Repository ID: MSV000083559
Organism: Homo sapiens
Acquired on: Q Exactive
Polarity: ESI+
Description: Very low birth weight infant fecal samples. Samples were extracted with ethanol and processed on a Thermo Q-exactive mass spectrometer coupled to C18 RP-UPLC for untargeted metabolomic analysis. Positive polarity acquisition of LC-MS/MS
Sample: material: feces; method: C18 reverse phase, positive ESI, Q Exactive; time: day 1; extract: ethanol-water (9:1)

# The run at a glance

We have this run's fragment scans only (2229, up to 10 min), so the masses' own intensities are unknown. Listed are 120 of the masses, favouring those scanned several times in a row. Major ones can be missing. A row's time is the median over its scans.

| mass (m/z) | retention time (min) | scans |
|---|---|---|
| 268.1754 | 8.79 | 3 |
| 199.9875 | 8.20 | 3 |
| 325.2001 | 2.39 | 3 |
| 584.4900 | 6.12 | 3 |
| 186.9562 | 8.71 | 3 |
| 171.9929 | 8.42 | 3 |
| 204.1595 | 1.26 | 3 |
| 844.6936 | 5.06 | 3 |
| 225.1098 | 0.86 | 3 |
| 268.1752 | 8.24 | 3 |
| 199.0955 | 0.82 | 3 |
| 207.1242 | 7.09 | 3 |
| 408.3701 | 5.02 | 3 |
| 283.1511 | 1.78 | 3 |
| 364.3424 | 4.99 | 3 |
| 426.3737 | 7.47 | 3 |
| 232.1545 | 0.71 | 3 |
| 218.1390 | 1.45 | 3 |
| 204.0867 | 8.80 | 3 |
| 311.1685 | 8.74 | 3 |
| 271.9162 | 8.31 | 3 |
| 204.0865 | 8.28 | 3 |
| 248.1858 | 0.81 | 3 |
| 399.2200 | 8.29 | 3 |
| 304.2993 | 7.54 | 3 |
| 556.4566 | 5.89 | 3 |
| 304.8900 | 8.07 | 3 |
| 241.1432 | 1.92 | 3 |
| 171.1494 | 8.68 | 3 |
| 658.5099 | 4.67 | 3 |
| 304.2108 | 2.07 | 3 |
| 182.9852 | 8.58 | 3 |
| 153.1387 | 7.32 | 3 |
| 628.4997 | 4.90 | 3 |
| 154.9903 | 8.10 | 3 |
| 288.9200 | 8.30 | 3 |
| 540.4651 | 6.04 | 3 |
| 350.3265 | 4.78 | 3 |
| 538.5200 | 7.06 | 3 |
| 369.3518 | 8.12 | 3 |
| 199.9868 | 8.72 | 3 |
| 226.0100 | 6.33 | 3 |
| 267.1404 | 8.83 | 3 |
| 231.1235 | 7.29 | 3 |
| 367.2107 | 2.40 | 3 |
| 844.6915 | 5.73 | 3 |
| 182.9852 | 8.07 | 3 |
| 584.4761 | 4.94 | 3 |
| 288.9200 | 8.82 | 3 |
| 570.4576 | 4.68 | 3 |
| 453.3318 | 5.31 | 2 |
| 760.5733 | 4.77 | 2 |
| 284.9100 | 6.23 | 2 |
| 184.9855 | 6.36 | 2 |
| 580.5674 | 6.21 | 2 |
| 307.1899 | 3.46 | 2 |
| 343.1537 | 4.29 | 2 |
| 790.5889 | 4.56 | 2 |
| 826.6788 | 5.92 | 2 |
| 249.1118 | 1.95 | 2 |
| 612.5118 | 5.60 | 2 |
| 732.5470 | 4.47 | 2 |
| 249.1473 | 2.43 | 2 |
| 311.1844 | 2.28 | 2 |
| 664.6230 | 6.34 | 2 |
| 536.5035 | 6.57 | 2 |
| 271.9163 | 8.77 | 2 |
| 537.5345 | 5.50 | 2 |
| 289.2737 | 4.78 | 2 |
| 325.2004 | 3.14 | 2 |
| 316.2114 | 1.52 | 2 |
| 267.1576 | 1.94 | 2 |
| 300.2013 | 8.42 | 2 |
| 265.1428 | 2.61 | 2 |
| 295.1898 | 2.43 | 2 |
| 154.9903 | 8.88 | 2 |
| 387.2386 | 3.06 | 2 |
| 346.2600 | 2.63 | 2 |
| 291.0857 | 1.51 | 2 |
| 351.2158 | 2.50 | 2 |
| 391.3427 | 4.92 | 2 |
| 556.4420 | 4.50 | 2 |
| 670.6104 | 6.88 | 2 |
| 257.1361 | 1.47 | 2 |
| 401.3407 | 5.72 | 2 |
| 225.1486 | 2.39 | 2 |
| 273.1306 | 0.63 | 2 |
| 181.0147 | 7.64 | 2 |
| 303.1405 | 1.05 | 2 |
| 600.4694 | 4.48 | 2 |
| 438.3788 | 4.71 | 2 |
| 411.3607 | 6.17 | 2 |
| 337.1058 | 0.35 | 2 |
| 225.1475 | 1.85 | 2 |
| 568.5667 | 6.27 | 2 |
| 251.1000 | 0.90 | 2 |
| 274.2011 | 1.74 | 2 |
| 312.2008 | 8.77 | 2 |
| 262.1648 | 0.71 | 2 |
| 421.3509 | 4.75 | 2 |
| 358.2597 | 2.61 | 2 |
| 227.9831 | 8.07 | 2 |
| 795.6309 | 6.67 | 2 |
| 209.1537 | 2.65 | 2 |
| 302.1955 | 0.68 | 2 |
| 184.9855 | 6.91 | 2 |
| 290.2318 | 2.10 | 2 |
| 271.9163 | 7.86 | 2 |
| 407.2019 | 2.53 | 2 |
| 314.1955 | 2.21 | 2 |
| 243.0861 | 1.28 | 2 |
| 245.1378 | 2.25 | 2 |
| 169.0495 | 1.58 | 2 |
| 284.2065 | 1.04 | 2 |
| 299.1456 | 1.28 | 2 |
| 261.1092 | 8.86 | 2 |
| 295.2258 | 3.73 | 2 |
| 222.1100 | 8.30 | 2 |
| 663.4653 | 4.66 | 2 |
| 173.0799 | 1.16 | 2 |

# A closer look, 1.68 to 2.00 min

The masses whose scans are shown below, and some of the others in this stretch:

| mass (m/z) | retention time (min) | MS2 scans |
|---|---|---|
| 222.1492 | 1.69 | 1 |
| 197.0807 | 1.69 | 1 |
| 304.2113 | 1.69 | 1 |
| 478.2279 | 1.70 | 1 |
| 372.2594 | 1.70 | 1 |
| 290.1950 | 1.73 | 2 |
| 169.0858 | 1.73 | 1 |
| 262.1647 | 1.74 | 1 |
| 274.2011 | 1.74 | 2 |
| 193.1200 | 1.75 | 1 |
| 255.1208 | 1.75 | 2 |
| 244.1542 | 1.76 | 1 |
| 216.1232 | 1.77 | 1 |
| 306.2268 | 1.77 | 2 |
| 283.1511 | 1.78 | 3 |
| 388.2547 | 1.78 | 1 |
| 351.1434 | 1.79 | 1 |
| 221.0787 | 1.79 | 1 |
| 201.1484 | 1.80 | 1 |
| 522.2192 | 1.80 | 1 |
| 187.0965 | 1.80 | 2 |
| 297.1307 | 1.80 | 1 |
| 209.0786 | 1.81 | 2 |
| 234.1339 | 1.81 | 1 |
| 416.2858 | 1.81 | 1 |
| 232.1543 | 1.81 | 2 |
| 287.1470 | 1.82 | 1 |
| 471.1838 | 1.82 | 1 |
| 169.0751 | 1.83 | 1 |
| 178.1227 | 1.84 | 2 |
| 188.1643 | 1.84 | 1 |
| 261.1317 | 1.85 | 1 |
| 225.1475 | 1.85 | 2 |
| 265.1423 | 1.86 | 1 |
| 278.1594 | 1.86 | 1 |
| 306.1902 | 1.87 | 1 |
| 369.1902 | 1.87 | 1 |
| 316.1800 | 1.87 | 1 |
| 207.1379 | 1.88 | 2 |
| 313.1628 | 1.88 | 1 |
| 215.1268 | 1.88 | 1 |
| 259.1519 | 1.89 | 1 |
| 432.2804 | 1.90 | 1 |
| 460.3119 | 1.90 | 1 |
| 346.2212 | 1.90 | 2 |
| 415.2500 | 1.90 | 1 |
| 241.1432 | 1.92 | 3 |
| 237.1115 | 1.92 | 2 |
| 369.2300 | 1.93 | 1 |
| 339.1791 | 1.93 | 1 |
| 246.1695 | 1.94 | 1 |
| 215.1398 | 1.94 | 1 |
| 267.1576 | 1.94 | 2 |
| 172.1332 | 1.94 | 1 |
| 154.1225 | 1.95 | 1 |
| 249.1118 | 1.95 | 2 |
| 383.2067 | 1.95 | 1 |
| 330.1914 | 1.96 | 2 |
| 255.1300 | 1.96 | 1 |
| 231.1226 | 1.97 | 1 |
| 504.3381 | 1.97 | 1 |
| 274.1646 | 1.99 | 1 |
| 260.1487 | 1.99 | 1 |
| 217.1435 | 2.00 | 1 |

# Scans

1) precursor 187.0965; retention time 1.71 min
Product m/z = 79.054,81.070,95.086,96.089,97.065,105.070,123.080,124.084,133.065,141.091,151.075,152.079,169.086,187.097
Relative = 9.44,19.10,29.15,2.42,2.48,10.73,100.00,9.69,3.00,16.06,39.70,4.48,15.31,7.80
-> The ion is C9H15O4+.
Peaks:
m/z 79.054 C6H7+
m/z 81.070 C6H9+
m/z 95.086 C7H11+
m/z 105.070 C8H9+
m/z 123.080 C8H11O+
m/z 141.091 C8H13O2+
m/z 151.075 C9H11O2+
m/z 169.086 C9H13O3+
m/z 187.097 C9H15O4+ (precursor)

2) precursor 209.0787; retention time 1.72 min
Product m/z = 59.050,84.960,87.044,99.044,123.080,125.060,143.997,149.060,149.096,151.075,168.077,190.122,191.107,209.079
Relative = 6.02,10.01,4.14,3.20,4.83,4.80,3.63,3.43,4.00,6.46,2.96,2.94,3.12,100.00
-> Best ion formula, uncertain: C9H14NaO4+. This scan alone may not settle the call.
Peaks:
m/z 59.050 C3H7O+
m/z 87.044 C4H7O2+
m/z 99.044 C5H7O2+
m/z 123.080 C8H11O+
m/z 125.060 C7H9O2+
m/z 149.060 C9H9O2+
m/z 151.075 C9H11O2+
m/z 209.079 C9H14NaO4+ (precursor)

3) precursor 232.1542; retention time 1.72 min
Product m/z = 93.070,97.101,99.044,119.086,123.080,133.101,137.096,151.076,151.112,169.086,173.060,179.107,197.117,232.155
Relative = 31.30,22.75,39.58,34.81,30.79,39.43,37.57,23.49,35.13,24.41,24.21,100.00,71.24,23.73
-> The ion is C11H22NO4+.
Peaks:
m/z 93.070 C7H9+
m/z 97.101 C7H13+
m/z 99.044 C5H7O2+
m/z 119.086 C9H11+
m/z 123.080 C8H11O+
m/z 133.101 C10H13+
m/z 137.096 C9H13O+
m/z 151.076 C9H11O2+
m/z 151.112 C10H15O+
m/z 169.086 C9H13O3+
m/z 179.107 C11H15O2+
m/z 197.117 C11H17O3+
m/z 232.155 C11H22NO4+ (precursor)

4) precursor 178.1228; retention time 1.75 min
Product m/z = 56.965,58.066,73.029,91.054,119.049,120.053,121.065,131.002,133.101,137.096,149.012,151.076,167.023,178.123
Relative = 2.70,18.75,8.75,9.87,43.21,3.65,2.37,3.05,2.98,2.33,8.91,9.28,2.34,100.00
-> Ion C11H16NO+, likely [M+H]+ of C11H15NO; structure open.
Peaks:
m/z 58.066 C3H8N+
m/z 91.054 C7H7+
m/z 119.049 C8H7O+
m/z 121.065 C8H9O+
m/z 133.101 C10H13+
m/z 137.096 C9H13O+
m/z 178.123 C11H16NO+ (precursor)

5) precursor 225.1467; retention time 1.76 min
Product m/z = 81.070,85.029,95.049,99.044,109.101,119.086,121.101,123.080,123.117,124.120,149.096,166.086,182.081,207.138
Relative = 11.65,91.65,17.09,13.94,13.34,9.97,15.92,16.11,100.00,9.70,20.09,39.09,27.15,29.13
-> Ion C13H21O3+, likely [M+H]+ of C13H20O3; structure open.
Peaks:
m/z 81.070 C6H9+
m/z 85.029 C4H5O2+
m/z 95.049 C6H7O+
m/z 99.044 C5H7O2+
m/z 109.101 C8H13+
m/z 119.086 C9H11+
m/z 121.101 C9H13+
m/z 123.080 C8H11O+
m/z 123.117 C9H15+
m/z 149.096 C10H13O+
m/z 207.138 C13H19O2+

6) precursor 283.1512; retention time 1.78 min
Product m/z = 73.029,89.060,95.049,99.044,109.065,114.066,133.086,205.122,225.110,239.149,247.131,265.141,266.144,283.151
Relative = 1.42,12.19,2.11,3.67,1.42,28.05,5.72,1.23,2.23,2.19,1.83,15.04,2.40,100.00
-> Ion C13H24NaO5+, likely [M+Na]+ of C13H24O5; structure open. This scan alone may not settle the call.
Peaks:
m/z 73.029 C3H5O2+
m/z 89.060 C4H9O2+
m/z 95.049 C6H7O+
m/z 99.044 C5H7O2+
m/z 109.065 C7H9O+
m/z 133.086 C6H13O3+
m/z 205.122 C13H17O2+
m/z 225.110 C10H18NaO4+
m/z 265.141 C13H22NaO4+
m/z 283.151 C13H24NaO5+ (precursor)

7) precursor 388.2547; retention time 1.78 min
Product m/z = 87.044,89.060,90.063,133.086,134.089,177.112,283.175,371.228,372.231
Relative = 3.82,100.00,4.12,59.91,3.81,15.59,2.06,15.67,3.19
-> [M+NH4]+ of C16H34O9, probably Octaethylene glycol, OCCOCCOCCOCCOCCOCCOCCOCCO.
Possible structures for C16H34O9 [M+NH4]+ (probability):
Octaethylene glycol, OCCOCCOCCOCCOCCOCCOCCOCCO 0.90
something else 0.10
Peaks:
m/z 89.060 C4H9O2+ (piece *CCOCCO)
m/z 133.086 C6H13O3+ (piece *CCOCCOCCO)
m/z 177.112 C8H17O4+ (piece *CCOCCOCCOCCO)
m/z 371.228 C16H35O9+

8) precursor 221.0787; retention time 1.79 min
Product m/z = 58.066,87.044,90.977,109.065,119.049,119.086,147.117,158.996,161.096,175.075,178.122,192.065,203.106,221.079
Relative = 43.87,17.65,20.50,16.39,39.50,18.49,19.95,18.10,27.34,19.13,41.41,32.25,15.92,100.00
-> Best ion formula, uncertain: C10H14NaO4+.

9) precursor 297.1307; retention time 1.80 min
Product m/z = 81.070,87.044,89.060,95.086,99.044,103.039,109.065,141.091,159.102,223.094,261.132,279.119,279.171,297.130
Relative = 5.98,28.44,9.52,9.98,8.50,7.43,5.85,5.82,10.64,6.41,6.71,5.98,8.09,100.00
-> Ion C13H22NaO6+, likely [M+Na]+ of C13H22O6; structure open.
Peaks:
m/z 81.070 C6H9+
m/z 87.044 C4H7O2+
m/z 89.060 C4H9O2+
m/z 95.086 C7H11+
m/z 99.044 C5H7O2+
m/z 103.039 C4H7O3+
m/z 109.065 C7H9O+
m/z 141.091 C8H13O2+
m/z 159.102 C8H15O3+
m/z 223.094 C10H16NaO4+
m/z 279.119 C13H20NaO5+
m/z 297.130 C13H22NaO6+ (precursor)

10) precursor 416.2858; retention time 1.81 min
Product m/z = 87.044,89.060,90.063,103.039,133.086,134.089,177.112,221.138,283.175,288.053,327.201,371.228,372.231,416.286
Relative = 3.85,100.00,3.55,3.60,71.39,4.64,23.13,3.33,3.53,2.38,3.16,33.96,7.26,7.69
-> Ion C18H42NO9+, likely [M+NH4]+ of C18H38O9; structure open.
Possible structures for C18H38O9 [M+NH4]+ (probability):
3,6,9,12,15,18,21,24-octaoxahexacosan-1-ol, CCOCCOCCOCCOCCOCCOCCOCCOCCO 0.41
something else 0.59
Peaks:
m/z 89.060 C4H9O2+
m/z 133.086 C6H13O3+
m/z 177.112 C8H17O4+
m/z 371.228 C16H35O9+
m/z 416.286 C18H42NO9+ (precursor)

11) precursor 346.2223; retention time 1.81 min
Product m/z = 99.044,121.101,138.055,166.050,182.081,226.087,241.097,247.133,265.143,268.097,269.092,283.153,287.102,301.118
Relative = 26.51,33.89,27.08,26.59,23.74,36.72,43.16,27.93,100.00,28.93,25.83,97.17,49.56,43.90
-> Best ion formula, uncertain: C17H32NO6+. This scan alone may not settle the call.
Peaks:
m/z 99.044 C5H7O2+
m/z 121.101 C9H13+
m/z 166.050 C8H8NO3+
m/z 182.081 C9H12NO3+
m/z 247.133 C15H19O3+
m/z 265.143 C15H21O4+
m/z 283.153 C15H23O5+

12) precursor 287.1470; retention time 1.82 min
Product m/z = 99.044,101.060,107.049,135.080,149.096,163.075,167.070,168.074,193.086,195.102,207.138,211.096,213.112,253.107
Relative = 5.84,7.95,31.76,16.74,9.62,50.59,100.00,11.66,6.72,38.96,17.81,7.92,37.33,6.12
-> Ion C14H23O6+, likely [M+H]+ of C14H22O6; structure open.
Possible structures for C14H22O6 [M+H]+ (probability):
COc1cc(CCCO)cc(OC)c1OC(CO)CO 0.14
something else 0.86
Peaks:
m/z 99.044 C5H7O2+
m/z 101.060 C5H9O2+
m/z 107.049 C7H7O+
m/z 135.080 C9H11O+
m/z 149.096 C10H13O+
m/z 167.070 C9H11O3+
m/z 193.086 C11H13O3+
m/z 195.102 C11H15O3+
m/z 207.138 C13H19O2+
m/z 211.096 C11H15O4+
m/z 213.112 C11H17O4+
m/z 253.107 C13H17O5+

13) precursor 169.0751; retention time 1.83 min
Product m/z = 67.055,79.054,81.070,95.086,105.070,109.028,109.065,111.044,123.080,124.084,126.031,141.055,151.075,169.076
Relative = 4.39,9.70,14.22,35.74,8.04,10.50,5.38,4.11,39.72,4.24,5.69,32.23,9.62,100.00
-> Low-mass fragments fit 105.070 C8H9+, 95.086 C7H11+, 79.054 C6H7+, 67.055 C5H7+.

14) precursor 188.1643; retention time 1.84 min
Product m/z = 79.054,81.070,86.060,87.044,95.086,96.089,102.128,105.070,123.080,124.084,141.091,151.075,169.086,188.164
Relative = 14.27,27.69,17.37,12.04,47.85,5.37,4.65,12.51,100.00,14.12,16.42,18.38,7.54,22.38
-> The ion is C10H22NO2+. Much of the strong signal is not assigned to this ion.

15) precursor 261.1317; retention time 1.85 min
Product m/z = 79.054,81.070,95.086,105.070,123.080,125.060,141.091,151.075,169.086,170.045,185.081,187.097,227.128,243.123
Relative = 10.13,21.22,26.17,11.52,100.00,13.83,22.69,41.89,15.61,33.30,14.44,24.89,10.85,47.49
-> Best ion formula, uncertain: C12H21O6+. Another ion of the same compound would help confirm this.
Peaks:
m/z 79.054 C6H7+
m/z 81.070 C6H9+
m/z 95.086 C7H11+
m/z 105.070 C8H9+
m/z 123.080 C8H11O+
m/z 125.060 C7H9O2+
m/z 141.091 C8H13O2+
m/z 151.075 C9H11O2+
m/z 169.086 C9H13O3+
m/z 185.081 C9H13O4+
m/z 187.097 C9H15O4+
m/z 243.123 C12H19O5+

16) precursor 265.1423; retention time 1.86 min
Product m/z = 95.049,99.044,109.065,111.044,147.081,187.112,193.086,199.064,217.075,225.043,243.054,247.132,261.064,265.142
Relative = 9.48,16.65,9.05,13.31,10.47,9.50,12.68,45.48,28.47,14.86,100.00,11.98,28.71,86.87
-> The ion is C15H21O4+. This scan alone may not settle the call.

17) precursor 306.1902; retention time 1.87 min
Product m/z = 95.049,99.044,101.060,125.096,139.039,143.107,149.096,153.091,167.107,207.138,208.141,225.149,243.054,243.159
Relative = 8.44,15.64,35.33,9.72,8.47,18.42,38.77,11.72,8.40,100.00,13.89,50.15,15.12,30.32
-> Ion C14H28NO6+, likely [M+NH4]+ of C14H24O6; structure open.
Peaks:
m/z 95.049 C6H7O+
m/z 99.044 C5H7O2+
m/z 101.060 C5H9O2+
m/z 125.096 C8H13O+
m/z 139.039 C7H7O3+
m/z 143.107 C8H15O2+
m/z 149.096 C10H13O+
m/z 153.091 C9H13O2+
m/z 167.107 C10H15O2+
m/z 207.138 C13H19O2+
m/z 225.149 C13H21O3+
m/z 243.159 C13H23O4+

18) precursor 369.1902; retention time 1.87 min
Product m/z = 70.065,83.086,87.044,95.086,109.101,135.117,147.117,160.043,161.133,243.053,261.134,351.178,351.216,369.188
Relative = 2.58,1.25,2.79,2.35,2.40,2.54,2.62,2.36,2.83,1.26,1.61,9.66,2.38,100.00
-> Ranked ion formulas (unconfirmed): C13H30N4O6P+ 0.17. Low-mass fragments fit 161.133 C12H17+, 147.117 C11H15+, 135.117 C10H15+, 109.101 C8H13+, 95.086 C7H11+, 87.044 C4H7O2+, 83.086 C6H11+, 70.065 C4H8N+. Often a marker: 70.065 (proline immonium); isomers are possible.

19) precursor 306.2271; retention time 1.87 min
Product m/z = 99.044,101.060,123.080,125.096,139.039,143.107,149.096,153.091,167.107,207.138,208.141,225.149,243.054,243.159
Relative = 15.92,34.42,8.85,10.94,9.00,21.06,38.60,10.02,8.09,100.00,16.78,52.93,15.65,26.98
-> Ion C15H32NO5+, likely [M+NH4]+ of C15H28O5; structure open.
Peaks:
m/z 99.044 C5H7O2+
m/z 101.060 C5H9O2+
m/z 123.080 C8H11O+
m/z 125.096 C8H13O+
m/z 139.039 C7H7O3+
m/z 143.107 C8H15O2+
m/z 149.096 C10H13O+
m/z 153.091 C9H13O2+
m/z 167.107 C10H15O2+
m/z 207.138 C13H19O2+
m/z 225.149 C13H21O3+
m/z 243.159 C13H23O4+

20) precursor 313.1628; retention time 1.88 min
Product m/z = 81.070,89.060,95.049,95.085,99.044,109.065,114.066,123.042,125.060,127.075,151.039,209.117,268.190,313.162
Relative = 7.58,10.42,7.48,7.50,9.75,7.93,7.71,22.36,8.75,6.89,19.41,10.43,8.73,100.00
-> Low-mass fragments fit 95.085 C7H11+, 89.060 C4H9O2+, 81.070 C6H9+. Often a marker: 89.060 (polyethylene glycol unit); isomers are possible.

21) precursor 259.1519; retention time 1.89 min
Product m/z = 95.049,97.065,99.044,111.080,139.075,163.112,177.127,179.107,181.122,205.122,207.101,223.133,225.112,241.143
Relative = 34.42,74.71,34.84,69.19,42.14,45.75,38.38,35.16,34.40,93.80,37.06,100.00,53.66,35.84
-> Best ion formula, uncertain: C13H23O5+. This scan alone may not settle the call.
Peaks:
m/z 95.049 C6H7O+
m/z 97.065 C6H9O+
m/z 99.044 C5H7O2+
m/z 111.080 C7H11O+
m/z 139.075 C8H11O2+
m/z 163.112 C11H15O+
m/z 177.127 C12H17O+
m/z 179.107 C11H15O2+
m/z 181.122 C11H17O2+
m/z 205.122 C13H17O2+
m/z 207.101 C12H15O3+
m/z 223.133 C13H19O3+
m/z 225.112 C12H17O4+
m/z 241.143 C13H21O4+

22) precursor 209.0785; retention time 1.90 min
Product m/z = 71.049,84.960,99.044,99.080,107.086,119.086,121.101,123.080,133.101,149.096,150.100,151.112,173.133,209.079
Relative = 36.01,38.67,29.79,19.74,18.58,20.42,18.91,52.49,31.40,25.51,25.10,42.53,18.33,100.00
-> Best ion formula, uncertain: C9H14NaO4+.
Peaks:
m/z 71.049 C4H7O+
m/z 99.044 C5H7O2+
m/z 99.080 C6H11O+
m/z 107.086 C8H11+
m/z 123.080 C8H11O+
m/z 209.079 C9H14NaO4+ (precursor)

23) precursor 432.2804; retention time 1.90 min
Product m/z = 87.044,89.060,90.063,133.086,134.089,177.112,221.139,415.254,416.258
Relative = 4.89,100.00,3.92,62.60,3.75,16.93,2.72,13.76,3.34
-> [M+NH4]+ of C18H38O10, probably Nonaethylene glycol, OCCOCCOCCOCCOCCOCCOCCOCCOCCO. Likely class: Organooxygen compounds.
Possible structures for C18H38O10 [M+NH4]+ (probability):
Nonaethylene glycol, OCCOCCOCCOCCOCCOCCOCCOCCOCCO 0.88
something else 0.12
Peaks:
m/z 87.044 C4H7O2+
m/z 89.060 C4H9O2+ (piece *CCOCCO)
m/z 133.086 C6H13O3+ (piece *CCOCCOCCO)
m/z 177.112 C8H17O4+ (piece *CCOCCOCCOCCO)
m/z 415.254 C18H39O10+

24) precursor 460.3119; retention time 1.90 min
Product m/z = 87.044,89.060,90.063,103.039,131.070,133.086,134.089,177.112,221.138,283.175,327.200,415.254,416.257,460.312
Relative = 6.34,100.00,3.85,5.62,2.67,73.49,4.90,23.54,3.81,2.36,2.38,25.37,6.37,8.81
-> Tentatively PEG-10EO, CCOCCOCCOCCOCCOCCOCCOCCOCCOCCO (C20H42O10, [M+NH4]+).
Possible structures for C20H42O10 [M+NH4]+ (probability):
PEG-10EO, CCOCCOCCOCCOCCOCCOCCOCCOCCOCCO 0.55
something else 0.45
Peaks:
m/z 87.044 C4H7O2+
m/z 89.060 C4H9O2+
m/z 103.039 C4H7O3+
m/z 133.086 C6H13O3+
m/z 177.112 C8H17O4+
m/z 415.254 C18H39O10+
m/z 460.312 C20H46NO10+ (precursor)

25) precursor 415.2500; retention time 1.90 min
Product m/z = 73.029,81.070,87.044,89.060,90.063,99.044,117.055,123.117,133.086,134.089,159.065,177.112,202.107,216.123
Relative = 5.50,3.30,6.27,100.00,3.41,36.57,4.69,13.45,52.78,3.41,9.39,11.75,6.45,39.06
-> [M+H]+ of C18H38O10, probably Nonaethylene glycol, OCCOCCOCCOCCOCCOCCOCCOCCOCCO.
Possible structures for C18H38O10 [M+H]+ (probability):
Nonaethylene glycol, OCCOCCOCCOCCOCCOCCOCCOCCOCCO 0.86
something else 0.14
Peaks:
m/z 73.029 C3H5O2+
m/z 87.044 C4H7O2+
m/z 89.060 C4H9O2+ (piece *CCOCCO)
m/z 99.044 C5H7O2+
m/z 117.055 C5H9O3+
m/z 123.117 C9H15+
m/z 133.086 C6H13O3+ (piece *CCOCCOCCO)
m/z 159.065 C7H11O4+
m/z 177.112 C8H17O4+ (piece *CCOCCOCCOCCO)

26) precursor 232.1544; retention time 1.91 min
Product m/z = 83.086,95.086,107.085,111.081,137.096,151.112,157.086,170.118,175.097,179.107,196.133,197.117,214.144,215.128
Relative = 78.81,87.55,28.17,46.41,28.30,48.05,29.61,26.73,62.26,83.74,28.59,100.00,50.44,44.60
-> The ion is C11H22NO4+.
Peaks:
m/z 83.086 C6H11+
m/z 95.086 C7H11+
m/z 107.085 C8H11+
m/z 111.081 C7H11O+
m/z 137.096 C9H13O+
m/z 151.112 C10H15O+
m/z 157.086 C8H13O3+
m/z 170.118 C9H16NO2+
m/z 175.097 C8H15O4+
m/z 179.107 C11H15O2+
m/z 196.133 C11H18NO2+
m/z 197.117 C11H17O3+
m/z 214.144 C11H20NO3+
m/z 215.128 C11H19O4+

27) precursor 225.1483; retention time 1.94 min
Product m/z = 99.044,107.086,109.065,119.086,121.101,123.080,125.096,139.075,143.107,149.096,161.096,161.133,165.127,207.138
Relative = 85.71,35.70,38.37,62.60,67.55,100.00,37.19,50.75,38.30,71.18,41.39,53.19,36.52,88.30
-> The ion is C13H21O3+.
Peaks:
m/z 99.044 C5H7O2+
m/z 107.086 C8H11+
m/z 109.065 C7H9O+
m/z 119.086 C9H11+
m/z 121.101 C9H13+
m/z 123.080 C8H11O+
m/z 125.096 C8H13O+
m/z 139.075 C8H11O2+
m/z 143.107 C8H15O2+
m/z 149.096 C10H13O+
m/z 161.096 C11H13O+
m/z 161.133 C12H17+
m/z 165.127 C11H17O+
m/z 207.138 C13H19O2+

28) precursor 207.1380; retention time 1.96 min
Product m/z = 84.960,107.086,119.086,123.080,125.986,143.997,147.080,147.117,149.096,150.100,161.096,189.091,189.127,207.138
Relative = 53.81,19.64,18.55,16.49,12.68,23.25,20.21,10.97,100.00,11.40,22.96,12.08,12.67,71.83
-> This mass peaks at the same time as that of scan 5, and the two masses fit one molecule, C13H20O3, as [M+H]+ there and [M+H-H2O]+ here. The ion is then C13H19O2+.
Peaks:
m/z 107.086 C8H11+
m/z 119.086 C9H11+
m/z 123.080 C8H11O+
m/z 147.080 C10H11O+
m/z 147.117 C11H15+
m/z 149.096 C10H13O+
m/z 161.096 C11H13O+
m/z 189.127 C13H17O+
m/z 207.138 C13H19O2+ (precursor)

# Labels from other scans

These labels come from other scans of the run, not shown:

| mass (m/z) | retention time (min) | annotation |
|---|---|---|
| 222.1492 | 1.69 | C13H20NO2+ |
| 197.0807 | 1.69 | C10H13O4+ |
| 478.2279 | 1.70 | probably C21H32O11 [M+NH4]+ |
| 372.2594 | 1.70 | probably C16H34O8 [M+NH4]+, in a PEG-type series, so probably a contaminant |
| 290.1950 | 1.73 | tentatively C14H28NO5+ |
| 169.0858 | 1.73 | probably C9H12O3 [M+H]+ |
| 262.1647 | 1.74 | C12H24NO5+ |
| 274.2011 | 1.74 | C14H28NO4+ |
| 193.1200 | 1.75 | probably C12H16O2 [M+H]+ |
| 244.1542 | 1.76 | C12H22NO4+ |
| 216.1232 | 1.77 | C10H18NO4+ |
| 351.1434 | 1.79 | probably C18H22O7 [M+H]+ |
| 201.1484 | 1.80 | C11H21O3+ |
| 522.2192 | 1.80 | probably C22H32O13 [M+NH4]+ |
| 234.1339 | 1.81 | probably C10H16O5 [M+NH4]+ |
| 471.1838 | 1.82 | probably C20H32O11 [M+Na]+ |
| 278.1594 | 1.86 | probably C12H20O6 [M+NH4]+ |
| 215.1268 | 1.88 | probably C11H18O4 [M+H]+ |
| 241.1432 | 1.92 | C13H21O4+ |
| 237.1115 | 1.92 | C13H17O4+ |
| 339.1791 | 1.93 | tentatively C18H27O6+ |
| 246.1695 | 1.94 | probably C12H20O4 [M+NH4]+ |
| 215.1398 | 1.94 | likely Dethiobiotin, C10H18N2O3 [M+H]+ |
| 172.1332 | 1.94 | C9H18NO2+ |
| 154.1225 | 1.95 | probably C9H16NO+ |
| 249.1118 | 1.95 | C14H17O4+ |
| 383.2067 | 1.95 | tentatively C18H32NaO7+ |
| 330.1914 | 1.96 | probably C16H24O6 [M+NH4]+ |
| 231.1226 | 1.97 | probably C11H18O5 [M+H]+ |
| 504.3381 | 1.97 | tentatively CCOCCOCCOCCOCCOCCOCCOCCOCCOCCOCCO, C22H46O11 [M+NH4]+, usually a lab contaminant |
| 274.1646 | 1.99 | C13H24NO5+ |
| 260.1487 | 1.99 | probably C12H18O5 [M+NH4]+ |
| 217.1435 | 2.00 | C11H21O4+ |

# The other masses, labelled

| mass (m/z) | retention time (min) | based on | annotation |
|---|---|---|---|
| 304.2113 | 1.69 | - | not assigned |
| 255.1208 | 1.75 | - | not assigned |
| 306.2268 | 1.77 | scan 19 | probably C15H28O5 [M+NH4]+ |
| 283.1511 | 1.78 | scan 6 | probably C13H24O5 [M+Na]+ |
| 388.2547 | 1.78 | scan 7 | likely Octaethylene glycol, C16H34O9 [M+NH4]+, usually a lab contaminant |
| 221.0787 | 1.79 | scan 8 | tentatively C10H14NaO4+ |
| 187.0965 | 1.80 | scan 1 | C9H15O4+ |
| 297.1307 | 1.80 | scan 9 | probably C13H22O6 [M+Na]+ |
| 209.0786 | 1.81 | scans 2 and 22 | tentatively C9H14NaO4+ |
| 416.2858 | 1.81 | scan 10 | probably C18H38O9 [M+NH4]+, in a PEG-type series, so probably a contaminant |
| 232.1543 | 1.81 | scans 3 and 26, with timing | probably [M+NH4]+ of the molecule that gives 215.1268 (C11H18O4) |
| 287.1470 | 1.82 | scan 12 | probably C14H22O6 [M+H]+ |
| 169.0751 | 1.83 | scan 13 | not assigned |
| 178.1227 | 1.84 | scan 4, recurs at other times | probably C11H15NO [M+H]+ (perhaps background, or a peak's tail) |
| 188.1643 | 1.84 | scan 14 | probably C10H22NO2+ (the spectrum may be mixed) |
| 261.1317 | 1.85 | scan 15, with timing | probably [M+H]+ of the molecule that gives 278.1594 (C12H20O6) |
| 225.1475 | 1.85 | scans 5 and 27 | probably C13H20O3 [M+H]+ |
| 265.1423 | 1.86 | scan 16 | probably C15H21O4+ |
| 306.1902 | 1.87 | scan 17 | probably C14H24O6 [M+NH4]+ |
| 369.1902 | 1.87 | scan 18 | not assigned |
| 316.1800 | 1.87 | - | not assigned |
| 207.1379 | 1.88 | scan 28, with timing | probably [M+H-H2O]+ of the molecule that gives 225.1475 (C13H20O3) |
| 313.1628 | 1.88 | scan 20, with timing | probably [M+H]+ of the molecule that gives 330.1914 (C16H24O6) |
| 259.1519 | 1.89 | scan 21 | tentatively C13H23O5+ |
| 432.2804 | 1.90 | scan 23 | likely Nonaethylene glycol, C18H38O10 [M+NH4]+, usually a lab contaminant |
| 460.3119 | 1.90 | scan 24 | tentatively PEG-10EO, C20H42O10 [M+NH4]+, usually a lab contaminant |
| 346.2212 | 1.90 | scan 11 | tentatively C17H32NO6+ |
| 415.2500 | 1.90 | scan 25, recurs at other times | likely Nonaethylene glycol, C18H38O10 [M+H]+, usually a lab contaminant (perhaps background, or a peak's tail) |
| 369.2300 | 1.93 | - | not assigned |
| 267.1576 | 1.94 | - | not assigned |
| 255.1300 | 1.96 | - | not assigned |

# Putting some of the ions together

- At 1.85 min, 2 masses probably come from one molecule, C13H20O3: 225.1475 [M+H]+ and 207.1379 [M+H-H2O]+.
- At 1.86 min, 2 masses probably come from one molecule, C12H20O6: 278.1594 [M+NH4]+ and 261.1317 [M+H]+.
- At 1.88 min, 2 masses probably come from one molecule, C11H18O4: 215.1268 [M+H]+ and 232.1543 [M+NH4]+.
- At 1.96 min, 2 masses probably come from one molecule, C16H24O6: 330.1914 [M+NH4]+ and 313.1628 [M+H]+.